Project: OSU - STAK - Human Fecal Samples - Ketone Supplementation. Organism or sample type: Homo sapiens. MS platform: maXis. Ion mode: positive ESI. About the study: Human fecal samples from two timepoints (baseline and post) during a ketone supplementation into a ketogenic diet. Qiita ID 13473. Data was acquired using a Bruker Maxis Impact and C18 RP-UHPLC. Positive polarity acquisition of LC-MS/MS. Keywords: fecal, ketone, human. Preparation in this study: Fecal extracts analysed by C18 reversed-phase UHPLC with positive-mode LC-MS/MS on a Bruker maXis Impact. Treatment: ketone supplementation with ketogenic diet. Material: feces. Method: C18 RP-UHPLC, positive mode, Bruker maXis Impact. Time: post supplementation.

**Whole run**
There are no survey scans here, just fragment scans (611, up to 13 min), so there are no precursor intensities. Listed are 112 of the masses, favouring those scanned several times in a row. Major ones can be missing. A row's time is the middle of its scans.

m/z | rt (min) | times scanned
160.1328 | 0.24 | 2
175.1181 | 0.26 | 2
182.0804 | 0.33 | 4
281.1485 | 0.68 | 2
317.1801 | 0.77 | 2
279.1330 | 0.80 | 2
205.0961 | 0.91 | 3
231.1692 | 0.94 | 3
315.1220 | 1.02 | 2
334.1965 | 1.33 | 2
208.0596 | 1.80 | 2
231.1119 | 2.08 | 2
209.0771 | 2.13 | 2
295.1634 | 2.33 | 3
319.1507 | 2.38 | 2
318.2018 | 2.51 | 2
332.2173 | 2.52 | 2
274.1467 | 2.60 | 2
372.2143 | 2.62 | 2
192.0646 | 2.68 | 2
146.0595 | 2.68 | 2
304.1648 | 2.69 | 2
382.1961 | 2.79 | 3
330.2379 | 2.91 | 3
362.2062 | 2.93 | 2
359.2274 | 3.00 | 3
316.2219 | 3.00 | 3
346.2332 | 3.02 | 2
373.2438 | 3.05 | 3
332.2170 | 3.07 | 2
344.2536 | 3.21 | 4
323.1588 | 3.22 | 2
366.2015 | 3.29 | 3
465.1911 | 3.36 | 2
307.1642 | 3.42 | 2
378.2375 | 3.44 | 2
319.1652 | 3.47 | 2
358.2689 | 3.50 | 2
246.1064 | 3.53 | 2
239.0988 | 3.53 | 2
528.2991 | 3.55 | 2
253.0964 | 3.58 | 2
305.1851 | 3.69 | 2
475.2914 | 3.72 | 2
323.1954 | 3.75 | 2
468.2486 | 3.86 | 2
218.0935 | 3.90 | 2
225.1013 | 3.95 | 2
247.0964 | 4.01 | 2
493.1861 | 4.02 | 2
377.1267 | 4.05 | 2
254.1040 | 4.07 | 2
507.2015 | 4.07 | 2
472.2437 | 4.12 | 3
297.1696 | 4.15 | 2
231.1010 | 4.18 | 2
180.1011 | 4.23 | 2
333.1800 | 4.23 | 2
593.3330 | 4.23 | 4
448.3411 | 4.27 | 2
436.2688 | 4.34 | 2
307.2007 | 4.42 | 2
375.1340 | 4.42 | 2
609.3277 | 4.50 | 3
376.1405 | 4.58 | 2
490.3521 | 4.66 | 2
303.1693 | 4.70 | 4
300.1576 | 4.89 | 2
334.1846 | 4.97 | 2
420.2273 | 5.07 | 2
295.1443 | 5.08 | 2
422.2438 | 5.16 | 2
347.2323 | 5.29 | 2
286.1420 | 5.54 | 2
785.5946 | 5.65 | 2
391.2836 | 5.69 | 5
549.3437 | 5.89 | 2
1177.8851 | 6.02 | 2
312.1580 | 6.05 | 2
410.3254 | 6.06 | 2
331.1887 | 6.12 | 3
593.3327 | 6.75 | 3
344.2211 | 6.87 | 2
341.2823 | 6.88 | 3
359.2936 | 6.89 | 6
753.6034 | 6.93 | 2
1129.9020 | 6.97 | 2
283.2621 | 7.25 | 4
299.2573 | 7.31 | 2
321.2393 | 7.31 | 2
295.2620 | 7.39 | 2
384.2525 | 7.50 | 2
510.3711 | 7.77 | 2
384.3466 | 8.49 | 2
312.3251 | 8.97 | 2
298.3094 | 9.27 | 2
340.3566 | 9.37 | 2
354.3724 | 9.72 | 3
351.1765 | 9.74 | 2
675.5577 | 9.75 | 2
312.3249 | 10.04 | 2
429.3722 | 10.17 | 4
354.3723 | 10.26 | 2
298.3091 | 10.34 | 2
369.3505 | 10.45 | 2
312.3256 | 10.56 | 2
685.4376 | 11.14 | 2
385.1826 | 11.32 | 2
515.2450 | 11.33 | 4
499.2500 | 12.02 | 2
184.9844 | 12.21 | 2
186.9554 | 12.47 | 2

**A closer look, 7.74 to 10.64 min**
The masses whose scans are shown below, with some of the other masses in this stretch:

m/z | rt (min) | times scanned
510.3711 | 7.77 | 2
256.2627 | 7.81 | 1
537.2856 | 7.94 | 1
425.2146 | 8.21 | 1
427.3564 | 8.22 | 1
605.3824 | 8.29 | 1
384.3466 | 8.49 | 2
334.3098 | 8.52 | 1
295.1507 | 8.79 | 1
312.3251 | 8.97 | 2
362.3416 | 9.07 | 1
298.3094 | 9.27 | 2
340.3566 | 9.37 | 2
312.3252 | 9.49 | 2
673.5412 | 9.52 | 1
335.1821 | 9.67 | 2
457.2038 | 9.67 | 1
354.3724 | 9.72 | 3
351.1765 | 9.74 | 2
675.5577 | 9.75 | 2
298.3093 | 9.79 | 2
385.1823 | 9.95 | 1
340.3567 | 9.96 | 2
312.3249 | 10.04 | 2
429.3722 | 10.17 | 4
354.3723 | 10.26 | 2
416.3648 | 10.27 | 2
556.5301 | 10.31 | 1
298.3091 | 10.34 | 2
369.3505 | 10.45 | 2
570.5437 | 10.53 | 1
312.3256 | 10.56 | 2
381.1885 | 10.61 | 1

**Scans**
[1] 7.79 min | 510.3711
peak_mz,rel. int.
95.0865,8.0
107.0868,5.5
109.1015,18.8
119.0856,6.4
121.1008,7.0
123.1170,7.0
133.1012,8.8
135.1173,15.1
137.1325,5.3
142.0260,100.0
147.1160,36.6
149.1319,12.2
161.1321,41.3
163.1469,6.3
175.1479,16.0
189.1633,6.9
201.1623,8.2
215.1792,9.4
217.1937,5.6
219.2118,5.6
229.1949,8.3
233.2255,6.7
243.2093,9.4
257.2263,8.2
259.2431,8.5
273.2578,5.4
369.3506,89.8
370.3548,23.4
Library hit: CC(C)CCCC(C)C1CCC2C3CC=C4CC(OP(=O)(O)OCCN)CCC4(C)C3CCC12C; C29H52NO4P; [M+H]+.
Annotated peaks: 369.3506 C27H45+ | 273.2578 C20H33+ | 257.2263 C19H29+ | 243.2093 C18H27+ | 233.2255 C17H29+ | 229.1949 C17H25+ | 217.1937 C16H25+ | 215.1792 C16H23+ | 201.1623 C15H21+ | 189.1633 C14H21+ | 175.1479 C13H19+ | 163.1469 C12H19+ | 161.1321 C12H17+ | 149.1319 C11H17+ | 147.1160 C11H15+ | 142.0260 C2H9NO4P+ | 137.1325 C10H17+ | 135.1173 C10H15+ | 133.1012 C10H13+ | 123.1170 C9H15+ | 121.1008 C9H13+ | 119.0856 C9H11+ | 109.1015 C8H13+

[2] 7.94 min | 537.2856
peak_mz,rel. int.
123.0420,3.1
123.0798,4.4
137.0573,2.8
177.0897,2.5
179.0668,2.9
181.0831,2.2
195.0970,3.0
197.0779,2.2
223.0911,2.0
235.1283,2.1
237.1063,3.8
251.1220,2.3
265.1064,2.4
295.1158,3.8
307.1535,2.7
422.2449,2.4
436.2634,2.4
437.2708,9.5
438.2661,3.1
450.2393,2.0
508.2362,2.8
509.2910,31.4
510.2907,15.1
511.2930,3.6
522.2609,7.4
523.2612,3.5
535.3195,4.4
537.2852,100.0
Precursor loses CO to 509.2910. No confident formula. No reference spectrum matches.

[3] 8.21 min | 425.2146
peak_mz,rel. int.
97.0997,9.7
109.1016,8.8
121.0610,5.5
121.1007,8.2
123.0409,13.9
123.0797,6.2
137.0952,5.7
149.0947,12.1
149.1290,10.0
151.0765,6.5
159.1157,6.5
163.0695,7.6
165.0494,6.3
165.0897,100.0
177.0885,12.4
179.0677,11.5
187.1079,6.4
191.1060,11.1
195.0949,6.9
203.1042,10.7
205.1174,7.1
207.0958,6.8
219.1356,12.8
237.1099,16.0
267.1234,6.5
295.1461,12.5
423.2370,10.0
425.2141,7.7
Fragments with one fitting formula: 159.1157 C12H15+, 121.1007 C9H13+, 109.1016 C8H13+. No confident formula. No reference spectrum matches.

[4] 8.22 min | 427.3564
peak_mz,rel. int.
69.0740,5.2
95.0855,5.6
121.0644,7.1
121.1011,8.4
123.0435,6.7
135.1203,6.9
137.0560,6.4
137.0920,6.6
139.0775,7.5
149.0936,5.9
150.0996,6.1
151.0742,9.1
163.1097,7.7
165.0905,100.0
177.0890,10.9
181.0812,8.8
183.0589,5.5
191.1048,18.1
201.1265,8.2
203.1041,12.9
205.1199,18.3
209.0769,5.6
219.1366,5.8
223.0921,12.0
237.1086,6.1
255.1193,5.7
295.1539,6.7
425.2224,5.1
Composition C29H47O2+; not identified further. Estimated probability 0.91. Likely class: Prenol lipids.
Ranked candidates for C29H46O2 [M+H]+: CC(C)=CCCC(C)=CCCC(C)CCCC1(C)CCc2c(C)c(O)c(C)c(C)c2O1 0.10 | CC(C)=CCCC(C)CCCC(C)=CCCC1(C)CCc2c(C)c(O)c(C)c(C)c2O1 (in silico) 0.03 | none of these 0.87
Annotated peaks: 219.1366 C14H19O2+ | 201.1265 C14H17O+ | 165.0905 C10H13O2+ | 151.0742 C9H11O2+ | 123.0435 C7H7O2+ | 121.1011 C9H13+ | 121.0644 C8H9O+ | 95.0855 C7H11+

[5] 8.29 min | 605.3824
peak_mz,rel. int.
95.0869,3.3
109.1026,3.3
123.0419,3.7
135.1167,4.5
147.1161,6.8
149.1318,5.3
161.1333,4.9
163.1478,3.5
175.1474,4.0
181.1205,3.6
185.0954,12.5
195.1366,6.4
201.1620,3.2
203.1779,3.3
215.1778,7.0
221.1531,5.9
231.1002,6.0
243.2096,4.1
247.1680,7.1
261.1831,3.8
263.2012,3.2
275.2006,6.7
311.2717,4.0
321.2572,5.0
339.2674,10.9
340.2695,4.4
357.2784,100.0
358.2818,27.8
C38H53O6+; most likely C38H52O6 as [M+H]+. No structure assigned. Estimated probability 0.86.
Ranked candidates for C38H52O6 [M+H]+: COc1ccc2cc(C(C)C(=O)OC3CCC4(C)C(CCC5C4CC(O)C4(C)C(C(C)CCC(=O)O)CCC54)C3)ccc2c1 (in silico) 0.17 | none of these 0.83
Annotated peaks: 357.2784 C24H37O2+ | 339.2674 C24H35O+ | 321.2572 C24H33+ | 275.2006 C18H27O2+ | 247.1680 C16H23O2+ | 243.2096 C18H27+ | 231.1002 C14H15O3+ | 221.1531 C14H21O2+ | 215.1778 C16H23+ | 195.1366 C12H19O2+ | 185.0954 C13H13O+ | 149.1318 C11H17+ | 147.1161 C11H15+ | 135.1167 C10H15+

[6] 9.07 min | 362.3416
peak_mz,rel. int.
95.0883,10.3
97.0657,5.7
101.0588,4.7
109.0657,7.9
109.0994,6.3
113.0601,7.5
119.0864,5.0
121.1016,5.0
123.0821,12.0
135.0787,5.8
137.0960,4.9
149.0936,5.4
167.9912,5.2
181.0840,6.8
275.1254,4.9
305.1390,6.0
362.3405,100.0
Best ion formula, uncertain: C24H44NO+. A better scan would help confirm this.

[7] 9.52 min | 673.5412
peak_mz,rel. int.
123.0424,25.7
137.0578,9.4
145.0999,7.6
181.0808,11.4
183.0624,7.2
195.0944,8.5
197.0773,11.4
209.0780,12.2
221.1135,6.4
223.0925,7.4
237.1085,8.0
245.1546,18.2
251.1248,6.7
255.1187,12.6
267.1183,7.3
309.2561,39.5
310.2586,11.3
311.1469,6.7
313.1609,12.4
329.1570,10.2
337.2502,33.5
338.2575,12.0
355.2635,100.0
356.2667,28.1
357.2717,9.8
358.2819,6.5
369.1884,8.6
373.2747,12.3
Best ion formula, uncertain: C42H73O6+. A better scan would help confirm this. Estimated probability 0.64.
Annotated peaks: 373.2747 C24H37O3+ | 355.2635 C24H35O2+ | 338.2575 C24H34O+• | 337.2502 C24H33O+ | 311.1469 C16H23O6+ | 309.2561 C23H33+ | 145.0999 C11H13+

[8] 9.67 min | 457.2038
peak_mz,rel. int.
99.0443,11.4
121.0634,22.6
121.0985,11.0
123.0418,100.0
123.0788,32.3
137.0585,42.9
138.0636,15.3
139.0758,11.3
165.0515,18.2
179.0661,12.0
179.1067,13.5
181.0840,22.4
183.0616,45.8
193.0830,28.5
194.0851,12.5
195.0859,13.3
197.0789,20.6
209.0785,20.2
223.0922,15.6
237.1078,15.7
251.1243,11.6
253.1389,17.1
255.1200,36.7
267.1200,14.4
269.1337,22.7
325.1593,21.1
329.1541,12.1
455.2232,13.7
Fragments with one fitting formula: 139.0758 C8H11O2+, 99.0443 C5H7O2+. No confident formula. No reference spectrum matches.

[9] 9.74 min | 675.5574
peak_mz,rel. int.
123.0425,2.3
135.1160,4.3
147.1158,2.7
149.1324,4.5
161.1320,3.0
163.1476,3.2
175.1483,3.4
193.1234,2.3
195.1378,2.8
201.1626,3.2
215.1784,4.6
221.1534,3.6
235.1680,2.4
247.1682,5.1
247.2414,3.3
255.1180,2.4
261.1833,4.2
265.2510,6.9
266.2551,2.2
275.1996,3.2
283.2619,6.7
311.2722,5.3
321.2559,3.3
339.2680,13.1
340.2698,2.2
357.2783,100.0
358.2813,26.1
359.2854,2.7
Composition C42H75O6+; not identified further. Estimated probability 0.90. Likely class: Steroids and steroid derivatives.
Annotated peaks: 357.2783 C24H37O2+ | 339.2680 C24H35O+ | 311.2722 C23H35+ | 283.2619 C18H35O2+ | 265.2510 C18H33O+ | 261.1833 C17H25O2+ | 247.1682 C16H23O2+ | 215.1784 C16H23+ | 149.1324 C11H17+ | 135.1160 C10H15+

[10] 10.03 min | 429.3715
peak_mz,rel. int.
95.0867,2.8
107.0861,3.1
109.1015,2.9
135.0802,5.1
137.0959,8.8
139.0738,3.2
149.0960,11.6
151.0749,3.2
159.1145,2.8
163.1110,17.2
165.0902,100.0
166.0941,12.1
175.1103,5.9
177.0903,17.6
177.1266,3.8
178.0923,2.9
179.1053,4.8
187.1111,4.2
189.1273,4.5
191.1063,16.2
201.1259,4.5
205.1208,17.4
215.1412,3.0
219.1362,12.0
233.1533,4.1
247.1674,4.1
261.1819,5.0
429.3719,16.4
Composition C29H49O2+; not identified further. Estimated probability 0.99. Likely class: Prenol lipids.
Annotated peaks: 429.3719 C29H49O2+ precursor | 247.1674 C16H23O2+ | 233.1533 C15H21O2+ | 219.1362 C14H19O2+ | 205.1208 C13H17O2+ | 201.1259 C14H17O+ | 191.1063 C12H15O2+ | 189.1273 C13H17O+ | 187.1111 C13H15O+ | 179.1053 C11H15O2+ | 177.0903 C11H13O2+ | 175.1103 C12H15O+ | 165.0902 C10H13O2+ | 163.1110 C11H15O+ | 149.0960 C10H13O+ | 137.0959 C9H13O+ | 135.0802 C9H11O+

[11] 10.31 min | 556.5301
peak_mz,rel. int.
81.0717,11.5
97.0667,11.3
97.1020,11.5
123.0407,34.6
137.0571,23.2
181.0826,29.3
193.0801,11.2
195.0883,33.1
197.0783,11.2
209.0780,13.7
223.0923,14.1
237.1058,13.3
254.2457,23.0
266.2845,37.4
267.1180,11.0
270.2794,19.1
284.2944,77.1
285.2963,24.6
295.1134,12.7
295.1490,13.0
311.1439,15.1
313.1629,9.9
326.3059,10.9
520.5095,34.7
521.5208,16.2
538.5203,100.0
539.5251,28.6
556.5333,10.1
Tentatively the lipid Cer 34:0;O3 (C34H69NO4, [M+H]+).

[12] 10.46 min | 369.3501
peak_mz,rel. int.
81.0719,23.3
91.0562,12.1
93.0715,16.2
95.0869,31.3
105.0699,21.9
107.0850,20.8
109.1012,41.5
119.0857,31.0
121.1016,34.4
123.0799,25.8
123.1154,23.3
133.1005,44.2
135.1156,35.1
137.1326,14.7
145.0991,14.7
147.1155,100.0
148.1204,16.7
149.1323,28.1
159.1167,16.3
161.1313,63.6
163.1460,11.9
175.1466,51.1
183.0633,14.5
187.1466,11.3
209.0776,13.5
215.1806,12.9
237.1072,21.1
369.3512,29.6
Composition C27H45+; not identified further. Estimated probability 1.00. Likely class: Steroids and steroid derivatives.
Annotated peaks: 369.3512 C27H45+ precursor | 187.1466 C14H19+ | 175.1466 C13H19+ | 161.1313 C12H17+ | 159.1167 C12H15+ | 149.1323 C11H17+ | 147.1155 C11H15+ | 137.1326 C10H17+ | 135.1156 C10H15+ | 133.1005 C10H13+ | 121.1016 C9H13+ | 119.0857 C9H11+ | 109.1012 C8H13+ | 107.0850 C8H11+ | 105.0699 C8H9+

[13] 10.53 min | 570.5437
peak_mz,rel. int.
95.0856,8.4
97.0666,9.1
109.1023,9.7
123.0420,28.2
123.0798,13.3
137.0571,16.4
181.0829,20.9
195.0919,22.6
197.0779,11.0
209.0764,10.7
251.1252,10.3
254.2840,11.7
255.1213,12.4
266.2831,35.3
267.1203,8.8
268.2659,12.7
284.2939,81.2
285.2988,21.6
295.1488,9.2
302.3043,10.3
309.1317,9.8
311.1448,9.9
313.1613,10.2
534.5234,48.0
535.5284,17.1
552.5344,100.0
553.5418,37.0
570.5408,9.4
Lipid Cer 35:0;O3 (C35H71NO4, [M+H]+); chains and positions are not fixed. Estimated probability 0.92.
Annotated peaks: 570.5408 C35H72NO4+ precursor | 552.5344 C35H70NO3+ | 534.5234 C35H68NO2+ | 302.3043 C18H40NO2+ | 284.2939 C18H38NO+ | 266.2831 C18H36N+ | 254.2840 C17H36N+ | 123.0798 C8H11O+ | 95.0856 C7H11+

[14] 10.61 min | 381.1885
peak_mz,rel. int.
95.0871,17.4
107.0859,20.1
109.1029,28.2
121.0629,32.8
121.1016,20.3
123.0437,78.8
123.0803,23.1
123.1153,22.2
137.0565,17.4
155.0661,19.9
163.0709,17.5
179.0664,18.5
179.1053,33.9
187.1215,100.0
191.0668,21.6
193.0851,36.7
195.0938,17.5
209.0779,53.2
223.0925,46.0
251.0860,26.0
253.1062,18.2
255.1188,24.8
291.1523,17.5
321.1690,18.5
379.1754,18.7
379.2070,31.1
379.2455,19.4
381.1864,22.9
Precursor loses C2H4O2 to 321.1690. Fragments with one fitting formula: 123.0803 C8H11O+, 121.1016 C9H13+, 107.0859 C8H11+. No confident formula. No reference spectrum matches.

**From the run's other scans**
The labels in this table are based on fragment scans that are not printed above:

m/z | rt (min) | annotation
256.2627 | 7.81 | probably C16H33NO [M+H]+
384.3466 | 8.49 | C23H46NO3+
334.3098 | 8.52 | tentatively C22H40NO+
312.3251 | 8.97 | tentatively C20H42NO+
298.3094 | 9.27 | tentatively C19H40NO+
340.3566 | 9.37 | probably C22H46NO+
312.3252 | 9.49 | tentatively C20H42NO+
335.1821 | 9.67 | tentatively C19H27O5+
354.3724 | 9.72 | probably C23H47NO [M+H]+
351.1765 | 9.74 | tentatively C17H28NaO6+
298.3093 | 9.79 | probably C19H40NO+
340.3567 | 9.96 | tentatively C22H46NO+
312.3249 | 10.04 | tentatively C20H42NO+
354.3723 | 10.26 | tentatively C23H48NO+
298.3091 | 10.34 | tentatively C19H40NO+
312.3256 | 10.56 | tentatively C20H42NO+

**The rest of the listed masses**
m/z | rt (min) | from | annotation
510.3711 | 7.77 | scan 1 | putatively CC(C)CCCC(C)C1CCC2C3CC=C4CC(OP(=O)(O)OCCN)CCC4(C)C3CCC12C, C29H52NO4P [M+H]+
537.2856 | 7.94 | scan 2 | unknown
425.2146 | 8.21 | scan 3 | unknown
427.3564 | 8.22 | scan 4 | C29H47O2+
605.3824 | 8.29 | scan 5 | probably C38H52O6 [M+H]+
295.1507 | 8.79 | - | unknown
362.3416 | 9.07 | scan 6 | tentatively C24H44NO+
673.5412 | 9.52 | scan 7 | tentatively C42H73O6+
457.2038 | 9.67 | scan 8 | unknown
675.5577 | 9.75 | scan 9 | C42H75O6+
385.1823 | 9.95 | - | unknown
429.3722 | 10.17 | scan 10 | C29H49O2+
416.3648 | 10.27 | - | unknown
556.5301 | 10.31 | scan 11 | tentatively Cer 34:0;O3, C34H69NO4 [M+H]+
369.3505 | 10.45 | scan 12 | C27H45+
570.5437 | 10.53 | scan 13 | Cer 35:0;O3, C35H71NO4 [M+H]+
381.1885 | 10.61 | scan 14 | unknown